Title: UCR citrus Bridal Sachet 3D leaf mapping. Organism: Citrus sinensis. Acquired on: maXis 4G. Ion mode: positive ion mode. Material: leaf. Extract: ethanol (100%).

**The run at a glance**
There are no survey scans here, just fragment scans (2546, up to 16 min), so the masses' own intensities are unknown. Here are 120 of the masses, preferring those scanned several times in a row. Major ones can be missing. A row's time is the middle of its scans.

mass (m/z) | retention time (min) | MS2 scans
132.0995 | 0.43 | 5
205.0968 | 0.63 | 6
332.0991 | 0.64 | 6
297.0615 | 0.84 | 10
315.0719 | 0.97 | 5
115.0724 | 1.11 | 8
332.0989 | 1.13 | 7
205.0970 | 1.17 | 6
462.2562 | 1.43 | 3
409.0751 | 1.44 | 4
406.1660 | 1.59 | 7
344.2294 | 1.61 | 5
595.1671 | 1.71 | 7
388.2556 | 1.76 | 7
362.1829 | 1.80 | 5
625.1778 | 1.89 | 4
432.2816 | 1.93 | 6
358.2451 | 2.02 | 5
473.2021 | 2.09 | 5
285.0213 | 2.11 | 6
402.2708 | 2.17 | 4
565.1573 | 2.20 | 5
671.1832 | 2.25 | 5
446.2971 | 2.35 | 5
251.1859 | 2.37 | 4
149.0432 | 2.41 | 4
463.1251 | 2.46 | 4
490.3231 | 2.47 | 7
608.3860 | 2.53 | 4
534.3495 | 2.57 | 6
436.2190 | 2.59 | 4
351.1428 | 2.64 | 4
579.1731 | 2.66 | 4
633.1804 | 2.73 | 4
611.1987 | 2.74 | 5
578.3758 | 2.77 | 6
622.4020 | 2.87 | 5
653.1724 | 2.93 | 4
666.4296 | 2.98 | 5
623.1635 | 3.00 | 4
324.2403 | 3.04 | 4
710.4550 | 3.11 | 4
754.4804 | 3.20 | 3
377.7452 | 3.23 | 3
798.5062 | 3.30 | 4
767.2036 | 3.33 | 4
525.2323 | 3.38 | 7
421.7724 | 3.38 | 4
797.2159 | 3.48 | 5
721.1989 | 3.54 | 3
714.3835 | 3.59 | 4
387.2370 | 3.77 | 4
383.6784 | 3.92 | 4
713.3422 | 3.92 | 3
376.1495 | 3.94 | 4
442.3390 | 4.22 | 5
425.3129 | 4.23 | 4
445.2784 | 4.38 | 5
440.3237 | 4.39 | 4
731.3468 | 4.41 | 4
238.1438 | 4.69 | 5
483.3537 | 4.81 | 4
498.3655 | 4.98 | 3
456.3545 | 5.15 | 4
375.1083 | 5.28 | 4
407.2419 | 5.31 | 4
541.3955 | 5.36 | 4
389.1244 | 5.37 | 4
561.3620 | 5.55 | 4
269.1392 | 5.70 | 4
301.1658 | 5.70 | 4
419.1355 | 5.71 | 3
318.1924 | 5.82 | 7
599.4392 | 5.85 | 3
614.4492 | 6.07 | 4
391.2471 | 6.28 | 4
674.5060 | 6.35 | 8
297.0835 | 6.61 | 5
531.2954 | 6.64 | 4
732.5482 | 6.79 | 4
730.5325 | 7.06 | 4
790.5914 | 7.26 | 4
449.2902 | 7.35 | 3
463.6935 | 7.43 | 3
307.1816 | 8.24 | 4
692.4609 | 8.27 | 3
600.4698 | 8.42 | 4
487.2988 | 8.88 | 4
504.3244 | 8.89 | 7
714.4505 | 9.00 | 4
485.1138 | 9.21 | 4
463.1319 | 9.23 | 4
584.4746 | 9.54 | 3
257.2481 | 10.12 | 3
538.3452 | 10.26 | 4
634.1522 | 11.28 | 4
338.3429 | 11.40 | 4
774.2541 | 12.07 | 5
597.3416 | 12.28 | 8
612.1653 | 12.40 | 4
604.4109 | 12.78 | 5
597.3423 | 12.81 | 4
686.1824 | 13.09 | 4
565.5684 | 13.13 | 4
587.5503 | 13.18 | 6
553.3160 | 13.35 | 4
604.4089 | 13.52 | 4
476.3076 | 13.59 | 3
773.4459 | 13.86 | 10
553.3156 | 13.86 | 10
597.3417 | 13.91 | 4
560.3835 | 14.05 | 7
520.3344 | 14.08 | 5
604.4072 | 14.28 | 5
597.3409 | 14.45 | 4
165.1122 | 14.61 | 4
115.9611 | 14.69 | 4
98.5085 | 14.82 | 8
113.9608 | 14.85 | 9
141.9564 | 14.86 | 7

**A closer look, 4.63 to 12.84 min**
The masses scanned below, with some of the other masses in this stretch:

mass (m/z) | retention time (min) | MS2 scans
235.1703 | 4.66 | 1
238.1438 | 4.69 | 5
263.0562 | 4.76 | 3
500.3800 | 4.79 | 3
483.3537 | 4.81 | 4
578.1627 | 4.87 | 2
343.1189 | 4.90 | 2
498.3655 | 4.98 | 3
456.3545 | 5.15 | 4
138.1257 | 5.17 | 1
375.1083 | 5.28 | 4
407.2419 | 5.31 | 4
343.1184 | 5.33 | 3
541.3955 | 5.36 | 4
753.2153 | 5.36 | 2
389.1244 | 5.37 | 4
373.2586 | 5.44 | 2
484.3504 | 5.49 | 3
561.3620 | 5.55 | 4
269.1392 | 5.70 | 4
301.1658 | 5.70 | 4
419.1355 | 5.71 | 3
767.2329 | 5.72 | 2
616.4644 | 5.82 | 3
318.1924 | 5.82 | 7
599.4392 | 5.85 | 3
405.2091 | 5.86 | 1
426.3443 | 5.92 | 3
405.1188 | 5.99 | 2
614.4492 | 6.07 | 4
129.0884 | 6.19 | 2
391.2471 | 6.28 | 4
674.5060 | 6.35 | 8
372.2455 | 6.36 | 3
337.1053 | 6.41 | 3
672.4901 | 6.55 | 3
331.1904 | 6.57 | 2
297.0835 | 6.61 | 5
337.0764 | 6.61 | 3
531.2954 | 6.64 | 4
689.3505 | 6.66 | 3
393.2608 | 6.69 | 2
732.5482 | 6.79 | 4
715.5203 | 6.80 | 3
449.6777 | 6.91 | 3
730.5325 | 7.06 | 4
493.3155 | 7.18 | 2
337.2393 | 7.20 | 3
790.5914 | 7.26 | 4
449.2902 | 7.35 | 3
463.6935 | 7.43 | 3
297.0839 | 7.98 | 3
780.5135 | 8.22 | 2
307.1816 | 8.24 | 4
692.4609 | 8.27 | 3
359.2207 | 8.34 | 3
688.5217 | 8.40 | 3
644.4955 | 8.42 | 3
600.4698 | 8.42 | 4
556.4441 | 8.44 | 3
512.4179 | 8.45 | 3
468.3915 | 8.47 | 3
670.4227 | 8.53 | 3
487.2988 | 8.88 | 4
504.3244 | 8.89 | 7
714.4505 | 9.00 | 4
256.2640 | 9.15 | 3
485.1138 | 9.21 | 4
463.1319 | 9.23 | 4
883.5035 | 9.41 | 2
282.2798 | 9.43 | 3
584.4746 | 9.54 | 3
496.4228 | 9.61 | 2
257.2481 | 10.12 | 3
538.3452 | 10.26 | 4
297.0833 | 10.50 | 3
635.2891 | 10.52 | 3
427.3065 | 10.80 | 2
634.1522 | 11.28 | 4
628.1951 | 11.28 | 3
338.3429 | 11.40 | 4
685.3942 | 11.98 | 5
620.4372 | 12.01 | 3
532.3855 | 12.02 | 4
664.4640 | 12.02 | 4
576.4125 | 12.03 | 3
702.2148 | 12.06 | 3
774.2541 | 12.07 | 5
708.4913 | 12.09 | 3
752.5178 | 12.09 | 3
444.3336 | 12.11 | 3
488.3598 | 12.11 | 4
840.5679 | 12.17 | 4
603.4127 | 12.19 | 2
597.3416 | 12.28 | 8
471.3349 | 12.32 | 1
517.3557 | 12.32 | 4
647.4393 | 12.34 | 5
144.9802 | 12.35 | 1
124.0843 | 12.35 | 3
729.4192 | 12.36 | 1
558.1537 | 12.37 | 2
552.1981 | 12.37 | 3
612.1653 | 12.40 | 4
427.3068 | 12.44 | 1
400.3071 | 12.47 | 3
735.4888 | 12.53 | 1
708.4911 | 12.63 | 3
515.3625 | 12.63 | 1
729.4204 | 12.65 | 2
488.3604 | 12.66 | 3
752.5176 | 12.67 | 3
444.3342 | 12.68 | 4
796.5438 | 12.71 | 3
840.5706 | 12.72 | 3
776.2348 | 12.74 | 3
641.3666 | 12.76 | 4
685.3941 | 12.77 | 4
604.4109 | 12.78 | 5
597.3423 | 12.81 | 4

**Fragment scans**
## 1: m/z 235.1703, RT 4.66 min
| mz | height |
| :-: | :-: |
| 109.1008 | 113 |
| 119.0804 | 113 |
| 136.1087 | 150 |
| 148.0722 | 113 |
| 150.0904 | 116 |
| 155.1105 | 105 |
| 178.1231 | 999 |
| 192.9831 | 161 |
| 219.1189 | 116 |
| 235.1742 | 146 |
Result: Fragments with one fitting formula: 109.1008 C8H13+. No confident formula. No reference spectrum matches.

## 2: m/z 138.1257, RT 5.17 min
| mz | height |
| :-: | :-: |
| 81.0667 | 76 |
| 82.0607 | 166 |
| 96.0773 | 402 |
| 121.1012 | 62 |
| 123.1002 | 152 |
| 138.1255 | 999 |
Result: Mass differences fit C3H6 to 96.0773. No confident formula. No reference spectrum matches.

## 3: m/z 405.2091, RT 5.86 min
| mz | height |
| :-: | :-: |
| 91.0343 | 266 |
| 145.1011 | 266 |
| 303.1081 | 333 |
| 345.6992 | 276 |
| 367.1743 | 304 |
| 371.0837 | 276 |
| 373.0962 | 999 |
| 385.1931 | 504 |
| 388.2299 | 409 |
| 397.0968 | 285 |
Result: Fragments with one fitting formula: 145.1011 C11H13+. No confident formula. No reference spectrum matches.

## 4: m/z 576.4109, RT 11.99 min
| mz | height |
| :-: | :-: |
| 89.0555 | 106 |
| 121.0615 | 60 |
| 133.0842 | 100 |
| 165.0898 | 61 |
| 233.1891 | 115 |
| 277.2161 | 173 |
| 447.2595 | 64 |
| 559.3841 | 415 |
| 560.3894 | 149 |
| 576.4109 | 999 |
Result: Likely Anapoe-X-114, CC(C)(C)CC(C)(C)c1ccc(OCCOCCOCCOCCOCCOCCOCCOCCO)cc1 (C30H54O9, [M+NH4]+). Likely class: Benzene and substituted derivatives.
Assigned peaks:
133.0842 C6H13O3+ (*CCOCCOCCO)
165.0898 C10H13O2+
233.1891 C16H25O+ (*CCOc1ccc(C(C)(C)CC(C)(C)C)cc1)
277.2161 C18H29O2+ (*CCOCCOc1ccc(C(C)(C)CC(C)(C)C)cc1)
447.2595 C22H39O9+ (*c1ccc(OCCOCCOCCOCCOCCOCCOCCOCCO)cc1)
559.3841 C30H55O9+
576.4109 C30H58NO9+ precursor
Candidates for C30H54O9 [M+NH4]+, with the chance of each:
Anapoe-X-114, CC(C)(C)CC(C)(C)c1ccc(OCCOCCOCCOCCOCCOCCOCCOCCO)cc1, p=74%
CCCCCCCCc1ccc(OCCOCCOCCOCCOCCOCCOCCOCCO)cc1, p=4%
something else, p=22%

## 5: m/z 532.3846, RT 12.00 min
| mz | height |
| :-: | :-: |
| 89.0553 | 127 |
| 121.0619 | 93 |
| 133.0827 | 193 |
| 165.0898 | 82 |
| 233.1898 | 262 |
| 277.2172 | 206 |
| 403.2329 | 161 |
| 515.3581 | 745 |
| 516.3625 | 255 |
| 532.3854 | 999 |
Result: Likely CC(C)(C)CC(C)(C)c1ccc(OCCOCCOCCOCCOCCOCCOCCO)cc1 (C28H50O8, [M+NH4]+). Likely class: Benzene and substituted derivatives.
Assigned peaks:
165.0898 C10H13O2+
233.1898 C16H25O+ (*CCOc1ccc(C(C)(C)CC(C)(C)C)cc1)
277.2172 C18H29O2+ (*CCOCCOc1ccc(C(C)(C)CC(C)(C)C)cc1)
403.2329 C20H35O8+ (*c1ccc(OCCOCCOCCOCCOCCOCCOCCO)cc1)
515.3581 C28H51O8+
532.3854 C28H54NO8+ precursor
Candidates for C28H50O8 [M+NH4]+, with the chance of each:
CC(C)(C)CC(C)(C)c1ccc(OCCOCCOCCOCCOCCOCCOCCO)cc1, p=76%
CCCCCC(C)(C)c1ccc(OCCOCCOCCOCCOCCOCCOCCO)cc1, p=4%
something else, p=20%

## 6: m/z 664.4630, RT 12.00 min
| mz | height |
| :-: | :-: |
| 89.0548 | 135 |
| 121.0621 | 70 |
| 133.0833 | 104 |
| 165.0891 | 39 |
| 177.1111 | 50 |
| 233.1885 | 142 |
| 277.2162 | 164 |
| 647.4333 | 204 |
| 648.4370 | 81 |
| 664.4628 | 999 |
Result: [M+NH4]+ of C34H62O11; best candidate, uncertain: Oxtoxynol-10, CC(C)(C)CC(C)(C)c1ccc(OCCOCCOCCOCCOCCOCCOCCOCCOCCOCCO)cc1. Likely class: Benzene and substituted derivatives.
Assigned peaks:
165.0891 C10H13O2+
177.1111 C8H17O4+
233.1885 C16H25O+
277.2162 C18H29O2+
647.4333 C34H63O11+
Candidates for C34H62O11 [M+NH4]+, with the chance of each:
Oxtoxynol-10, CC(C)(C)CC(C)(C)c1ccc(OCCOCCOCCOCCOCCOCCOCCOCCOCCOCCO)cc1, p=59%
CCCCCCCCc1ccc(OCCOCCOCCOCCOCCOCCOCCOCCOCCOCCO)cc1, p=10%
CCCCCC(C)(C)c1ccc(OCCOCCOCCOCCOCCOCCOCCOCCOCCOCCO)cc1, p=4%
something else, p=27%

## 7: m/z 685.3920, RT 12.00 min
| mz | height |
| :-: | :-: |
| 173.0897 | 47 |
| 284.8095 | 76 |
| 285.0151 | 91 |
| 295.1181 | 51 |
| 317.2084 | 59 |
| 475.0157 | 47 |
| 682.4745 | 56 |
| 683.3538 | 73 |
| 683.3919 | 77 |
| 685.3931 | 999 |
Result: Best ion formula, uncertain: C37H58NaO10+. A better scan would help confirm this.

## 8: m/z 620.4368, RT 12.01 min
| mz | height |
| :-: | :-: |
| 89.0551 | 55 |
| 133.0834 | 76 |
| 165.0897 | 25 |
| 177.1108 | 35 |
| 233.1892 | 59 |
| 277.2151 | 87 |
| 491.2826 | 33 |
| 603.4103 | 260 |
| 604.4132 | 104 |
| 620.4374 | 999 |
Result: [M+NH4]+ of C32H58O10; best candidate, uncertain: Igepal CA, CC(C)(C)CC(C)(C)c1ccc(OCCOCCOCCOCCOCCOCCOCCOCCOCCO)cc1. Likely class: Benzene and substituted derivatives.
Assigned peaks:
165.0897 C10H13O2+
177.1108 C8H17O4+
233.1892 C16H25O+
277.2151 C18H29O2+
491.2826 C24H43O10+
603.4103 C32H59O10+
620.4374 C32H62NO10+ precursor
Candidates for C32H58O10 [M+NH4]+, with the chance of each:
Igepal CA, CC(C)(C)CC(C)(C)c1ccc(OCCOCCOCCOCCOCCOCCOCCOCCOCCO)cc1, p=60%
CCCCCCCCc1ccc(OCCOCCOCCOCCOCCOCCOCCOCCOCCO)cc1, p=13%
something else, p=27%

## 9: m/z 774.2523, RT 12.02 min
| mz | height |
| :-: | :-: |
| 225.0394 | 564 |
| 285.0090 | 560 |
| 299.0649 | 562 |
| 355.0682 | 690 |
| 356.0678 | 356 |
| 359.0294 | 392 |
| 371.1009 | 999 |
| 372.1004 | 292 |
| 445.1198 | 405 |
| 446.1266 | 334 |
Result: Reads as siloxane background ion. A better scan would help confirm this.

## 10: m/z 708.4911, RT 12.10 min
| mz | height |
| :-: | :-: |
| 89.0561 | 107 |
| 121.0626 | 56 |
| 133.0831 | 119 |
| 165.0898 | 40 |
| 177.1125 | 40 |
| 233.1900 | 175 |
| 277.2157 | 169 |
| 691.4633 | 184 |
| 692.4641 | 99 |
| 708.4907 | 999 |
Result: [M+NH4]+ of C36H66O12; best candidate, uncertain: Octoxynol-11, CC(C)(C)CC(C)(C)c1ccc(OCCOCCOCCOCCOCCOCCOCCOCCOCCOCCOCCO)cc1.
Assigned peaks:
165.0898 C10H13O2+
177.1125 C8H17O4+
233.1900 C16H25O+
277.2157 C18H29O2+
691.4633 C36H67O12+
708.4907 C36H70NO12+ precursor
Candidates for C36H66O12 [M+NH4]+, with the chance of each:
Octoxynol-11, CC(C)(C)CC(C)(C)c1ccc(OCCOCCOCCOCCOCCOCCOCCOCCOCCOCCOCCO)cc1, p=51%
CCCCCCCCc1ccc(OCCOCCOCCOCCOCCOCCOCCOCCOCCOCCOCCO)cc1, p=11%
something else, p=38%

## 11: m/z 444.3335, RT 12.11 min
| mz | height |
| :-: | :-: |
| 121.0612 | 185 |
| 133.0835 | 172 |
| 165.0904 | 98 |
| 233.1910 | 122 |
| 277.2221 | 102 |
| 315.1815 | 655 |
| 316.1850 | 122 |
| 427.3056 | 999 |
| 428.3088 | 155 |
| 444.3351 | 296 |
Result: Likely CC(C)(C)CC(C)(C)c1ccc(OCCOCCOCCOCCOCCO)cc1 (C24H42O6, [M+NH4]+). Likely class: Benzene and substituted derivatives.
Assigned peaks:
165.0904 C10H13O2+
233.1910 C16H25O+ (*CCOc1ccc(C(C)(C)CC(C)(C)C)cc1)
315.1815 C16H27O6+ (*c1ccc(OCCOCCOCCOCCOCCO)cc1)
427.3056 C24H43O6+
444.3351 C24H46NO6+ precursor
Candidates for C24H42O6 [M+NH4]+, with the chance of each:
CC(C)(C)CC(C)(C)c1ccc(OCCOCCOCCOCCOCCO)cc1, p=73%
CCCCCC(C)(C)c1ccc(OCCOCCOCCOCCOCCO)cc1, p=5%
something else, p=22%

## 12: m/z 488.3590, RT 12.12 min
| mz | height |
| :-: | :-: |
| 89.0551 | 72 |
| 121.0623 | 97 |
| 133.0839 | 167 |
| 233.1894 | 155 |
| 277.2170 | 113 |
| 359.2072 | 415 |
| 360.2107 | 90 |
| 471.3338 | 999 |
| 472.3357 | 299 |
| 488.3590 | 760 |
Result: Likely CC(C)(C)CC(C)(C)c1ccc(OCCOCCOCCOCCOCCOCCO)cc1 (C26H46O7, [M+NH4]+). Likely class: Benzene and substituted derivatives.
Assigned peaks:
233.1894 C16H25O+ (*CCOc1ccc(C(C)(C)CC(C)(C)C)cc1)
359.2072 C18H31O7+ (*c1ccc(OCCOCCOCCOCCOCCOCCO)cc1)
471.3338 C26H47O7+
488.3590 C26H50NO7+ precursor
Candidates for C26H46O7 [M+NH4]+, with the chance of each:
CC(C)(C)CC(C)(C)c1ccc(OCCOCCOCCOCCOCCOCCO)cc1, p=76%
something else, p=24%

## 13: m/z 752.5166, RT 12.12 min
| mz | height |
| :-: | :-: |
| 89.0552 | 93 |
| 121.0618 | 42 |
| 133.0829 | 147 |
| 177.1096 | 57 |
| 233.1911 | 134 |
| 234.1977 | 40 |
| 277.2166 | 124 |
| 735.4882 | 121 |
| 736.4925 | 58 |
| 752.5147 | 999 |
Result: The ion is C38H74NO13+.
Assigned peaks:
233.1911 C16H25O+
277.2166 C18H29O2+
735.4882 C38H71O13+
752.5147 C38H74NO13+ precursor

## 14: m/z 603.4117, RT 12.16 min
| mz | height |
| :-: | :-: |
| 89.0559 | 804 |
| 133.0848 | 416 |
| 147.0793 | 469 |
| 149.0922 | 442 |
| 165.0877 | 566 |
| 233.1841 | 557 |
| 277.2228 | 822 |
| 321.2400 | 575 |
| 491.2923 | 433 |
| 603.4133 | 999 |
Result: Best ion formula, uncertain: C32H59O10+. A better scan would help confirm this. Much of the strong signal is not assigned to this ion.

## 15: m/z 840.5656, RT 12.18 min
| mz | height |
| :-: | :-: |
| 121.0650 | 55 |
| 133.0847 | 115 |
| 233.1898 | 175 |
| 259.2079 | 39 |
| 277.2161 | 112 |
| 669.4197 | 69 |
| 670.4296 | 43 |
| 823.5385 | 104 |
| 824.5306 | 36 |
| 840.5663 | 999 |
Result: The ion is C42H82NO15+. A better scan would help confirm this.
Assigned peaks:
121.0650 C8H9O+
133.0847 C6H13O3+
233.1898 C16H25O+
277.2161 C18H29O2+
670.4296 C32H64NO13+
823.5385 C42H79O15+
824.5306 C41H78NO15+
840.5663 C42H82NO15+ precursor

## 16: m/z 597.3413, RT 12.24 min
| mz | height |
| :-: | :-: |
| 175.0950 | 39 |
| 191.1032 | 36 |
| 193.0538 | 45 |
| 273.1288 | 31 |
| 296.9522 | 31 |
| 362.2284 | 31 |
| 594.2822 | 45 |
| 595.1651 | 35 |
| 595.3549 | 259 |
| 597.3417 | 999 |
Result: Best ion formula, uncertain: C30H54KO9+. This ion alone may not settle the call.

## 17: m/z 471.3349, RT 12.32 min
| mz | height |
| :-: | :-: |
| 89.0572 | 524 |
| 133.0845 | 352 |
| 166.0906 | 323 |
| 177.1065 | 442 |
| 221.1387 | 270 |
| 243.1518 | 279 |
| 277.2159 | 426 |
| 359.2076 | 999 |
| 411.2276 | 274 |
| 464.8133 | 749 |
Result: Best ion formula, uncertain: C26H47O7+. A better scan would help confirm this. Much of the strong signal is not assigned to this ion.

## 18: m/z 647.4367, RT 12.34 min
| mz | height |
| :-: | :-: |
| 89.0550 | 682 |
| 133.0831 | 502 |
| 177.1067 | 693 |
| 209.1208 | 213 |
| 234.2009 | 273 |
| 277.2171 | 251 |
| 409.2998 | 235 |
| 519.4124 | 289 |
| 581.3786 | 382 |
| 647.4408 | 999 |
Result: Best ion formula, uncertain: C34H63O11+. A better scan would help confirm this. Much of the strong signal is not assigned to this ion.

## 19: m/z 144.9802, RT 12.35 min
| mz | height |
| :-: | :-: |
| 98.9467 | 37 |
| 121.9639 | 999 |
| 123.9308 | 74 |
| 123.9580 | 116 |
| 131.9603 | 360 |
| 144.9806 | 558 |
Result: Reads as inorganic or metal-containing ion. A better scan would help confirm this.

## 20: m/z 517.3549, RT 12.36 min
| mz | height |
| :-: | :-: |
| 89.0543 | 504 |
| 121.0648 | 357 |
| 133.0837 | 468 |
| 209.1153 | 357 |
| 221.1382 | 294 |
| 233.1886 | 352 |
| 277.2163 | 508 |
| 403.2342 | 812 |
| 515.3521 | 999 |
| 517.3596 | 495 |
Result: Best ion formula, uncertain: C31H49O6+. A better scan would help confirm this. Much of the strong signal is not assigned to this ion.

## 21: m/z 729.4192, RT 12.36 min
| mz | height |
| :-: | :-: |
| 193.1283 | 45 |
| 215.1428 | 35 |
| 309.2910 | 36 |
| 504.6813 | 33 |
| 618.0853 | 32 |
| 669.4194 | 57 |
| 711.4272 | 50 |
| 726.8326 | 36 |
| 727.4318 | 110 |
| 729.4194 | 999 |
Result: The ion is C36H66KO12+. This ion alone may not settle the call.

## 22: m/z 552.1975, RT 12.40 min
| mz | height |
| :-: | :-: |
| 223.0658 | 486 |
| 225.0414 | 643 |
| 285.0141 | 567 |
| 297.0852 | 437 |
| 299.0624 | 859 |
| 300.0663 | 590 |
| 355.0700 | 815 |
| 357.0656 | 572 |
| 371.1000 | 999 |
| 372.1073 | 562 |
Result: Reads as siloxane background ion.

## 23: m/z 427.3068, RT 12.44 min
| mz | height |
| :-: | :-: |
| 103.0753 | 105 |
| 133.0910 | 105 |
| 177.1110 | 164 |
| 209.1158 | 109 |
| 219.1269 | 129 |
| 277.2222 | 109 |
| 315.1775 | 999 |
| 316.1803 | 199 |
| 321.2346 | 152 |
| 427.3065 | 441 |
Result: [M+H]+ of C24H42O6; best candidate, uncertain: CC(C)(C)CC(C)(C)c1ccc(OCCOCCOCCOCCOCCO)cc1. A better scan would help confirm this.
Assigned peaks:
103.0753 C5H11O2+
209.1158 C12H17O3+
315.1775 C16H27O6+
427.3065 C24H43O6+ precursor
Candidates for C24H42O6 [M+H]+, with the chance of each:
CC(C)(C)CC(C)(C)c1ccc(OCCOCCOCCOCCOCCO)cc1, p=61%
CCCCCC(C)(C)c1ccc(OCCOCCOCCOCCOCCO)cc1, p=6%
something else, p=33%

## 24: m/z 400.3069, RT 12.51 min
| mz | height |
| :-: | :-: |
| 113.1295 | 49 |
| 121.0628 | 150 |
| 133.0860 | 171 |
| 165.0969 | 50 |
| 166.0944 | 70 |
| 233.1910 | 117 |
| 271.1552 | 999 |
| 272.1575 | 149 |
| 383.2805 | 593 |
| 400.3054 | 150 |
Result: [M+NH4]+ of C22H38O5; best candidate, uncertain: Triton X-45(n=4), CC(C)(C)CC(C)(C)c1ccc(OCCOCCOCCOCCO)cc1. Likely class: Benzene and substituted derivatives.
Assigned peaks:
121.0628 C8H9O+
271.1552 C14H23O5+
383.2805 C22H39O5+
400.3054 C22H42NO5+ precursor
Candidates for C22H38O5 [M+NH4]+, with the chance of each:
Triton X-45(n=4), CC(C)(C)CC(C)(C)c1ccc(OCCOCCOCCOCCO)cc1, p=63%
CCCCCC(C)(C)c1ccc(OCCOCCOCCOCCO)cc1, p=3%
something else, p=34%

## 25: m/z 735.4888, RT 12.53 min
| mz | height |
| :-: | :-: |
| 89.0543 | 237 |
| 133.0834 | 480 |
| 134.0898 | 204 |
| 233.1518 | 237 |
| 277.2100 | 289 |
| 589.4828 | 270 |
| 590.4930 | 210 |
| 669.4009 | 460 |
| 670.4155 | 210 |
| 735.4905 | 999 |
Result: Best ion formula, uncertain: C38H71O13+. A better scan would help confirm this. Much of the strong signal is not assigned to this ion.

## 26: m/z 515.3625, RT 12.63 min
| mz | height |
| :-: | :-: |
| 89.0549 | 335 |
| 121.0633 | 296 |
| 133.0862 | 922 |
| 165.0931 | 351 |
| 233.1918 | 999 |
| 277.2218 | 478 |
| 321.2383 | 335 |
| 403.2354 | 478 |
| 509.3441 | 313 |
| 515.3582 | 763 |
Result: Best ion formula, uncertain: C28H51O8+. A better scan would help confirm this. Much of the strong signal is not assigned to this ion.

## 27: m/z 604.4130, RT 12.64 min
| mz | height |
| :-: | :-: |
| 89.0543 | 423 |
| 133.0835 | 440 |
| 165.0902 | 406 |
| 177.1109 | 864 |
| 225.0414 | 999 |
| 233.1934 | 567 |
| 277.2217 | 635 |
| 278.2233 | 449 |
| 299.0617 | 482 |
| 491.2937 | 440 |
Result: Best ion formula, uncertain: C32H59O10+. The selected precursor is its M+1 isotope peak.

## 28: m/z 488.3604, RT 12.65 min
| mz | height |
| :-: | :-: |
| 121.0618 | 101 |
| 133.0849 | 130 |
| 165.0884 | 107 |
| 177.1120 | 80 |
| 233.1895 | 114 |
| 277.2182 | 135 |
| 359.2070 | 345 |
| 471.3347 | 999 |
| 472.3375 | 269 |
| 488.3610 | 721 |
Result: The ion is C26H50NO7+.

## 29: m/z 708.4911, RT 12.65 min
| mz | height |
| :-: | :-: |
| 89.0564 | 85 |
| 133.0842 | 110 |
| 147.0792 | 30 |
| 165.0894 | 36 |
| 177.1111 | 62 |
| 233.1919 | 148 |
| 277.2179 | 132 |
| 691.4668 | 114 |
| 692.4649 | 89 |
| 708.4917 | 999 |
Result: The ion is C36H70NO12+.
Assigned peaks:
133.0842 C6H13O3+
147.0792 C10H11O+
165.0894 C10H13O2+
177.1111 C8H17O4+
691.4668 C36H67O12+
708.4917 C36H70NO12+ precursor

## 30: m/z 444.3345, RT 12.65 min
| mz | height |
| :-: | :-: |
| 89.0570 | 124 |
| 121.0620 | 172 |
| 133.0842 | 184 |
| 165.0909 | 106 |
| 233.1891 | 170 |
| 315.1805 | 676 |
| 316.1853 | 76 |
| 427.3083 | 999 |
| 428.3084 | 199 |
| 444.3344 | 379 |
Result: The ion is C24H46NO6+. Likely class: Benzene and substituted derivatives.
Assigned peaks:
165.0909 C10H13O2+
233.1891 C16H25O+
315.1805 C16H27O6+
444.3344 C24H46NO6+ precursor

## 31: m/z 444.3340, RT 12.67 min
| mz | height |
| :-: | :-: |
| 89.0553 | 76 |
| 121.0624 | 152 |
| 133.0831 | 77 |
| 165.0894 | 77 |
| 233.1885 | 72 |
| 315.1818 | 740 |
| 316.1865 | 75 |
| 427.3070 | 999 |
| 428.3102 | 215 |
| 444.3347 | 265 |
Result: Likely CC(C)(C)CC(C)(C)c1ccc(OCCOCCOCCOCCOCCO)cc1 (C24H42O6, [M+NH4]+). Likely class: Benzene and substituted derivatives.
Assigned peaks:
165.0894 C10H13O2+
233.1885 C16H25O+ (*CCOc1ccc(C(C)(C)CC(C)(C)C)cc1)
315.1818 C16H27O6+ (*c1ccc(OCCOCCOCCOCCOCCO)cc1)
427.3070 C24H43O6+
444.3347 C24H46NO6+ precursor
Candidates for C24H42O6 [M+NH4]+, with the chance of each:
CC(C)(C)CC(C)(C)c1ccc(OCCOCCOCCOCCOCCO)cc1, p=75%
CCCCCC(C)(C)c1ccc(OCCOCCOCCOCCOCCO)cc1, p=5%
something else, p=20%

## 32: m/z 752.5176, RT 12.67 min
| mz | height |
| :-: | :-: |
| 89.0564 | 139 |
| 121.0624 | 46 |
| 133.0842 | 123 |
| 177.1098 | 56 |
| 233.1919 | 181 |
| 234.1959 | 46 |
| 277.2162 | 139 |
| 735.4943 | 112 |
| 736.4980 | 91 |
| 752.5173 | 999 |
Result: The ion is C38H74NO13+.
Assigned peaks:
133.0842 C6H13O3+
177.1098 C8H17O4+
277.2162 C18H29O2+
752.5173 C38H74NO13+ precursor

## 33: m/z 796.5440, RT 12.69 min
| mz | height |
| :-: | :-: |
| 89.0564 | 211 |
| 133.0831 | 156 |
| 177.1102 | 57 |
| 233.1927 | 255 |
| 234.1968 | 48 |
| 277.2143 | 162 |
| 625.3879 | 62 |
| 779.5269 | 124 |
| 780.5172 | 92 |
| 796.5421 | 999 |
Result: The ion is C40H78NO14+. A better scan would help confirm this.

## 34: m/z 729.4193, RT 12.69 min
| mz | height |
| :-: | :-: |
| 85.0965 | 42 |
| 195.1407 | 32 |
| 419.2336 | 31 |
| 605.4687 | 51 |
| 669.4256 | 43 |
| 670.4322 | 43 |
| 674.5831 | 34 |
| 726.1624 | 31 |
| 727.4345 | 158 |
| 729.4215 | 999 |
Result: The ion is C36H66KO12+. This ion alone may not settle the call.

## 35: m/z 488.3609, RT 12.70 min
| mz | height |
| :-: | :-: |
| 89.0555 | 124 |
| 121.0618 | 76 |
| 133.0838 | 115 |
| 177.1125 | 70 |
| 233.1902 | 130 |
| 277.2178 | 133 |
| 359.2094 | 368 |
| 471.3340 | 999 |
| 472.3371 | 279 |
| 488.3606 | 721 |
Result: Likely CC(C)(C)CC(C)(C)c1ccc(OCCOCCOCCOCCOCCOCCO)cc1 (C26H46O7, [M+NH4]+). Likely class: Benzene and substituted derivatives.
Assigned peaks:
233.1902 C16H25O+ (*CCOc1ccc(C(C)(C)CC(C)(C)C)cc1)
471.3340 C26H47O7+
488.3606 C26H50NO7+ precursor
Candidates for C26H46O7 [M+NH4]+, with the chance of each:
CC(C)(C)CC(C)(C)c1ccc(OCCOCCOCCOCCOCCOCCO)cc1, p=76%
something else, p=24%

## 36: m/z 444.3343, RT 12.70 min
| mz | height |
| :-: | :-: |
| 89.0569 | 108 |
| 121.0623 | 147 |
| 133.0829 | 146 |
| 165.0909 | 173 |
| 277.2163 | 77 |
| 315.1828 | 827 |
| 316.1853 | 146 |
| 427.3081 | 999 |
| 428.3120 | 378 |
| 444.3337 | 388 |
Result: The ion is C24H46NO6+. A better scan would help confirm this.

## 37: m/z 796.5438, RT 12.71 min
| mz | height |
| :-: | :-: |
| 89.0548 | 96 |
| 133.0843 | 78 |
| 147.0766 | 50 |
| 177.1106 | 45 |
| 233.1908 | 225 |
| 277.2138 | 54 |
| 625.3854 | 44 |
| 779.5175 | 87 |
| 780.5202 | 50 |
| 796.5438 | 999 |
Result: [M+NH4]+ of C40H74O14; a weak lead is Triton X-100.13, CC(C)(C)CC(C)(C)c1ccc(OCCOCCOCCOCCOCCOCCOCCOCCOCCOCCOCCOCCOCCO)cc1 or something close to it.
Assigned peaks:
133.0843 C6H13O3+
177.1106 C8H17O4+
233.1908 C16H25O+
277.2138 C18H29O2+
779.5175 C40H75O14+
796.5438 C40H78NO14+ precursor
Candidates for C40H74O14 [M+NH4]+, with the chance of each:
Triton X-100.13, CC(C)(C)CC(C)(C)c1ccc(OCCOCCOCCOCCOCCOCCOCCOCCOCCOCCOCCOCCOCCO)cc1, p=48%
CCCCCCCCc1ccc(OCCOCCOCCOCCOCCOCCOCCOCCOCCOCCOCCOCCOCCO)cc1, p=11%
something else, p=41%

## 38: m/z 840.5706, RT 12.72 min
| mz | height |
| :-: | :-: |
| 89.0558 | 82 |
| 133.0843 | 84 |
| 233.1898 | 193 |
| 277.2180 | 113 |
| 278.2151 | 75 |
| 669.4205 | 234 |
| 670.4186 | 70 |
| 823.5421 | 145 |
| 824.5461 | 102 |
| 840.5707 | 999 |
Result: Best ion formula, uncertain: C42H82NO15+. A better scan would help confirm this.
Assigned peaks:
133.0843 C6H13O3+
233.1898 C16H25O+
823.5421 C42H79O15+
840.5707 C42H82NO15+ precursor
Candidates for C42H78O15 [M+NH4]+, with the chance of each:
Triton X-100.14, CC(C)(C)CC(C)(C)c1ccc(OCCOCCOCCOCCOCCOCCOCCOCCOCCOCCOCCOCCOCCOCCO)cc1, p=10%
CCCCCCCCc1ccc(OCCOCCOCCOCCOCCOCCOCCOCCOCCOCCOCCOCCOCCOCCO)cc1, p=7%
something else, p=83%

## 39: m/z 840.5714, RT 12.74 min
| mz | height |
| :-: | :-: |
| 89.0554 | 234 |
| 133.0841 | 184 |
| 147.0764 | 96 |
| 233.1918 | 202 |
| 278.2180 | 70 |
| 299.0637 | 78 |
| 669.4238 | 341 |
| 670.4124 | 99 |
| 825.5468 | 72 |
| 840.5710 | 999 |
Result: The ion is C42H82NO15+. A better scan would help confirm this.

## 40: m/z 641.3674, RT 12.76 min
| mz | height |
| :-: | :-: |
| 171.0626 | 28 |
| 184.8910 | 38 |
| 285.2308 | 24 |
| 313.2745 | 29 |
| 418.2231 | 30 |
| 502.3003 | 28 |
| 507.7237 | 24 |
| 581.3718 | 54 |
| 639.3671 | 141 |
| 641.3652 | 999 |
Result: Best ion formula, uncertain: C32H58KO10+. This ion alone may not settle the call.

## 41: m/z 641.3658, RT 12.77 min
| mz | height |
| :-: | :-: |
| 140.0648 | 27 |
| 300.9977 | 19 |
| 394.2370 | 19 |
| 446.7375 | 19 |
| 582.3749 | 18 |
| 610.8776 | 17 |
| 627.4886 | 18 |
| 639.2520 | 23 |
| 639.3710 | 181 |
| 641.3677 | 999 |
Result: Best ion formula, uncertain: C32H58KO10+. This ion alone may not settle the call.

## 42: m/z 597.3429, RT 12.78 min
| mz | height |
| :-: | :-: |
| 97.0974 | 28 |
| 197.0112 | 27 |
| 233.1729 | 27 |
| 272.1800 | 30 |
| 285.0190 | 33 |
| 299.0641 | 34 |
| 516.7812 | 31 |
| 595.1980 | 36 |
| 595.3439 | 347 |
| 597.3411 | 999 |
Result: Best ion formula, uncertain: C30H54KO9+. This ion alone may not settle the call.

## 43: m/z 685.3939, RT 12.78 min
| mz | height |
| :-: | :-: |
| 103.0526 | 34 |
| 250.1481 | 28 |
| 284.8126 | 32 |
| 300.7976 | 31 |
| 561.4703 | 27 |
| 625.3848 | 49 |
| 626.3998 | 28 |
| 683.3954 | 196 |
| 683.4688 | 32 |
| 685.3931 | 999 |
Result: Best ion formula, uncertain: C34H62KO11+. This ion alone may not settle the call.

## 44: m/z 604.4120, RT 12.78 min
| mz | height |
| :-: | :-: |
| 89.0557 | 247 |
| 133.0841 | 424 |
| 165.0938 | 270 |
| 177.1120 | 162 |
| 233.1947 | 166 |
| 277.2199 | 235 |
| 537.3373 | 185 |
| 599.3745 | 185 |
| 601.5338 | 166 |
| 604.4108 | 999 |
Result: Best ion formula, uncertain: C32H59O10+. The selected precursor is its M+1 isotope peak.

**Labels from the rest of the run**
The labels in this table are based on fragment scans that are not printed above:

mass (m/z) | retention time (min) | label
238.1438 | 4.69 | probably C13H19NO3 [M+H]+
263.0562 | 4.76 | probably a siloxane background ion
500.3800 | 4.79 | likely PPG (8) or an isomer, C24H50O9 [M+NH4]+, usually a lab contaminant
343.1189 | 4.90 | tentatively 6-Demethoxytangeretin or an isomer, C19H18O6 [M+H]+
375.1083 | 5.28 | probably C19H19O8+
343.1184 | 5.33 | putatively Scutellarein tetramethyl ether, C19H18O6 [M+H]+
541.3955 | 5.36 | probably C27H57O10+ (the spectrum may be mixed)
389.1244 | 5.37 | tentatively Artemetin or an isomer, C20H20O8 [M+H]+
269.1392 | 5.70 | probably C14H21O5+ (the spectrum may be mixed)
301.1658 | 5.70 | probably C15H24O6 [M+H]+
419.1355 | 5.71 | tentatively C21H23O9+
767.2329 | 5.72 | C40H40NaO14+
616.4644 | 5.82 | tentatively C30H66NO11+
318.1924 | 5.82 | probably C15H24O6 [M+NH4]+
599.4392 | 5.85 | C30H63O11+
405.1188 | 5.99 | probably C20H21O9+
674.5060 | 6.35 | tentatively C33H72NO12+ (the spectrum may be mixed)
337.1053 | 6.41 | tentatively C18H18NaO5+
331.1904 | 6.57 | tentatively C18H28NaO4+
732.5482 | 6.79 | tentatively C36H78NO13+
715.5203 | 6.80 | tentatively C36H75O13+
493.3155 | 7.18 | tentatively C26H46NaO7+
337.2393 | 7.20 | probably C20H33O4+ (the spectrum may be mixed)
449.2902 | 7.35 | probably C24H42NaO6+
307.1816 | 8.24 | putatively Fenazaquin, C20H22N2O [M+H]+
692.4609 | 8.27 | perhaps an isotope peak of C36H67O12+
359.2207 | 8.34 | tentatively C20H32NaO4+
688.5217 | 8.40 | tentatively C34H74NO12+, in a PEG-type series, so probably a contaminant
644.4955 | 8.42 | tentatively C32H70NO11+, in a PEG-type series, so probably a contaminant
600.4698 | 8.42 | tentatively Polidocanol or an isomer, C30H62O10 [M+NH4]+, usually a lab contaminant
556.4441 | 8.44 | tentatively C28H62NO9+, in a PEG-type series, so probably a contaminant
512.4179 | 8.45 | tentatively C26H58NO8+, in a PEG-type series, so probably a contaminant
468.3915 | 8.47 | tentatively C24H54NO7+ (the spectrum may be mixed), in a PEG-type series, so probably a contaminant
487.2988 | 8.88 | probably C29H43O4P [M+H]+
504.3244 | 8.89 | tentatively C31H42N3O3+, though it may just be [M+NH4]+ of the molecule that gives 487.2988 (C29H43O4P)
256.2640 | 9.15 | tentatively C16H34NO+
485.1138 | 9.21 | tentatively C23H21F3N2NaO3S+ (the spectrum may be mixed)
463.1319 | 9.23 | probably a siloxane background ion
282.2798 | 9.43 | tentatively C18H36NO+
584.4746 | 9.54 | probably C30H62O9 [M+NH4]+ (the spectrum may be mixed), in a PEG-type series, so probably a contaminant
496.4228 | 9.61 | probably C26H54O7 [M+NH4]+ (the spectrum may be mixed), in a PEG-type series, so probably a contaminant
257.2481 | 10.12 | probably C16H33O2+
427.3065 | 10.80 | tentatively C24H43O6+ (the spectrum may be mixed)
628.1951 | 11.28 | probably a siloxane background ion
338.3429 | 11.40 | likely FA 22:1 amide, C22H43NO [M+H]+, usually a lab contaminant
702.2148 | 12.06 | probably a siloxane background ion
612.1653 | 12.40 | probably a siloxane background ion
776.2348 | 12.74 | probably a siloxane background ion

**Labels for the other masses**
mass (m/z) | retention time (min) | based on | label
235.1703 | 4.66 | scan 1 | unknown
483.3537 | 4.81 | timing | probably [M+H]+ of the molecule that gives 500.3800 (likely PPG (8) or an isomer), usually a lab contaminant
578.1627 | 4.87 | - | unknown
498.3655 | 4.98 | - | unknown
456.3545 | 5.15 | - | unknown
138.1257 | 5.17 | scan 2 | unknown
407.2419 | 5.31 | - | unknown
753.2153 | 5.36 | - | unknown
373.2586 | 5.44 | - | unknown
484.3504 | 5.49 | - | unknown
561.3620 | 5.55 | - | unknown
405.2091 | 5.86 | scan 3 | unknown
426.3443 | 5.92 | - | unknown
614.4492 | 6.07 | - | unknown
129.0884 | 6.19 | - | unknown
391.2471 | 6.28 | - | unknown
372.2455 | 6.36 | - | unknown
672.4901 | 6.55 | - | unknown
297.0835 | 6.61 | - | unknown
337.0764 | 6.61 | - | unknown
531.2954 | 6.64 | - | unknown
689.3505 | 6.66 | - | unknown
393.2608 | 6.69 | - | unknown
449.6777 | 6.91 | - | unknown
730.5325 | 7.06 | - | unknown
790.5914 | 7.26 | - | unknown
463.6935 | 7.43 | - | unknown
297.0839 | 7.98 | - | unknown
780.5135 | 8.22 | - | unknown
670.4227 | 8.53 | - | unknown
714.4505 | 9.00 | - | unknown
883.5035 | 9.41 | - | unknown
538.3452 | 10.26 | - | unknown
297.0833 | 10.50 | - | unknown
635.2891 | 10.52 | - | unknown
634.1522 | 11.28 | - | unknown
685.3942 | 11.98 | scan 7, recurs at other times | tentatively C37H58NaO10+ (perhaps background, or a peak's tail)
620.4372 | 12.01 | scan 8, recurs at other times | tentatively Igepal CA, C32H58O10 [M+NH4]+, usually a lab contaminant (perhaps background, or a peak's tail)
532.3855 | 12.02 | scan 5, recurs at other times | likely CC(C)(C)CC(C)(C)c1ccc(OCCOCCOCCOCCOCCOCCOCCO)cc1, C28H50O8 [M+NH4]+, usually a lab contaminant (perhaps background, or a peak's tail)
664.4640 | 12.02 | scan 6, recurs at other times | tentatively Oxtoxynol-10, C34H62O11 [M+NH4]+, usually a lab contaminant (perhaps background, or a peak's tail)
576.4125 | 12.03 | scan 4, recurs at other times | likely Anapoe-X-114, C30H54O9 [M+NH4]+, usually a lab contaminant (perhaps background, or a peak's tail)
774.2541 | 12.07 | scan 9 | probably a siloxane background ion
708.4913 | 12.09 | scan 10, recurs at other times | tentatively Octoxynol-11, C36H66O12 [M+NH4]+, usually a lab contaminant (perhaps background, or a peak's tail)
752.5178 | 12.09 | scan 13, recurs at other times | C38H74NO13+ (perhaps background, or a peak's tail)
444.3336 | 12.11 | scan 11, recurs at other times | likely CC(C)(C)CC(C)(C)c1ccc(OCCOCCOCCOCCOCCO)cc1, C24H42O6 [M+NH4]+, usually a lab contaminant (perhaps background, or a peak's tail)
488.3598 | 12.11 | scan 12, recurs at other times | likely CC(C)(C)CC(C)(C)c1ccc(OCCOCCOCCOCCOCCOCCO)cc1, C26H46O7 [M+NH4]+, usually a lab contaminant (perhaps background, or a peak's tail)
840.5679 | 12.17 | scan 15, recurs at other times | probably C42H82NO15+ (perhaps background, or a peak's tail)
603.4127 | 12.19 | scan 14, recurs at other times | tentatively C32H59O10+ (the spectrum may be mixed) (perhaps background, or a peak's tail)
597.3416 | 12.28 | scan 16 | tentatively C30H54KO9+
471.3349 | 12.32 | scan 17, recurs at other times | tentatively C26H47O7+ (the spectrum may be mixed) (perhaps background, or a peak's tail)
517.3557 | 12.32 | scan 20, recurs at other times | tentatively C31H49O6+ (the spectrum may be mixed) (perhaps background, or a peak's tail)
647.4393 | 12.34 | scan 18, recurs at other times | tentatively C34H63O11+ (the spectrum may be mixed) (perhaps background, or a peak's tail)
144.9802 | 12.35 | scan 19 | probably an inorganic or metal-containing ion
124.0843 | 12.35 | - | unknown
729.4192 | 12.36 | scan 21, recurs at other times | probably C36H66KO12+ (perhaps background, or a peak's tail)
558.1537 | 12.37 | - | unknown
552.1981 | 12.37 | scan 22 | probably a siloxane background ion
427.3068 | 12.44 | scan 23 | tentatively CC(C)(C)CC(C)(C)c1ccc(OCCOCCOCCOCCOCCO)cc1, C24H42O6 [M+H]+, usually a lab contaminant
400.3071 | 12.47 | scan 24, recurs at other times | tentatively Triton X-45(n=4), C22H38O5 [M+NH4]+, usually a lab contaminant (perhaps background, or a peak's tail)
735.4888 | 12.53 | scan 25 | tentatively C38H71O13+ (the spectrum may be mixed)
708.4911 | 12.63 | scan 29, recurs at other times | C36H70NO12+ (perhaps background, or a peak's tail)
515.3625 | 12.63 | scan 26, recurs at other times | tentatively C28H51O8+ (the spectrum may be mixed) (perhaps background, or a peak's tail)
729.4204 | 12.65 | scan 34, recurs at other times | probably C36H66KO12+ (perhaps background, or a peak's tail)
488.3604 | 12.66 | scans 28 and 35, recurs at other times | likely CC(C)(C)CC(C)(C)c1ccc(OCCOCCOCCOCCOCCOCCO)cc1, C26H46O7 [M+NH4]+, usually a lab contaminant (perhaps background, or a peak's tail)
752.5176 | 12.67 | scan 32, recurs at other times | C38H74NO13+ (perhaps background, or a peak's tail)
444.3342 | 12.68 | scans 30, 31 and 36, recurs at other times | likely CC(C)(C)CC(C)(C)c1ccc(OCCOCCOCCOCCOCCO)cc1, C24H42O6 [M+NH4]+, usually a lab contaminant (perhaps background, or a peak's tail)
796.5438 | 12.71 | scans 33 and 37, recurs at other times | tentatively Triton X-100.13 or an isomer, C40H74O14 [M+NH4]+, usually a lab contaminant (perhaps background, or a peak's tail)
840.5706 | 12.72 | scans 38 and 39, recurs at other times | tentatively C42H82NO15+ (perhaps background, or a peak's tail)
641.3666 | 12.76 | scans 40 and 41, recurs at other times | tentatively C32H58KO10+ (perhaps background, or a peak's tail)
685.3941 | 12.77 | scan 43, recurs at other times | tentatively C34H62KO11+ (perhaps background, or a peak's tail)
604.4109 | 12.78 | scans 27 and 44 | perhaps an isotope peak of C32H59O10+
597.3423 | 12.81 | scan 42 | tentatively C30H54KO9+

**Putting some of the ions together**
- At 4.79 min, 2 masses probably come from one molecule, likely PPG (8) or an isomer (C24H50O9), usually a lab contaminant: 500.3800 [M+NH4]+ and 483.3537 [M+H]+.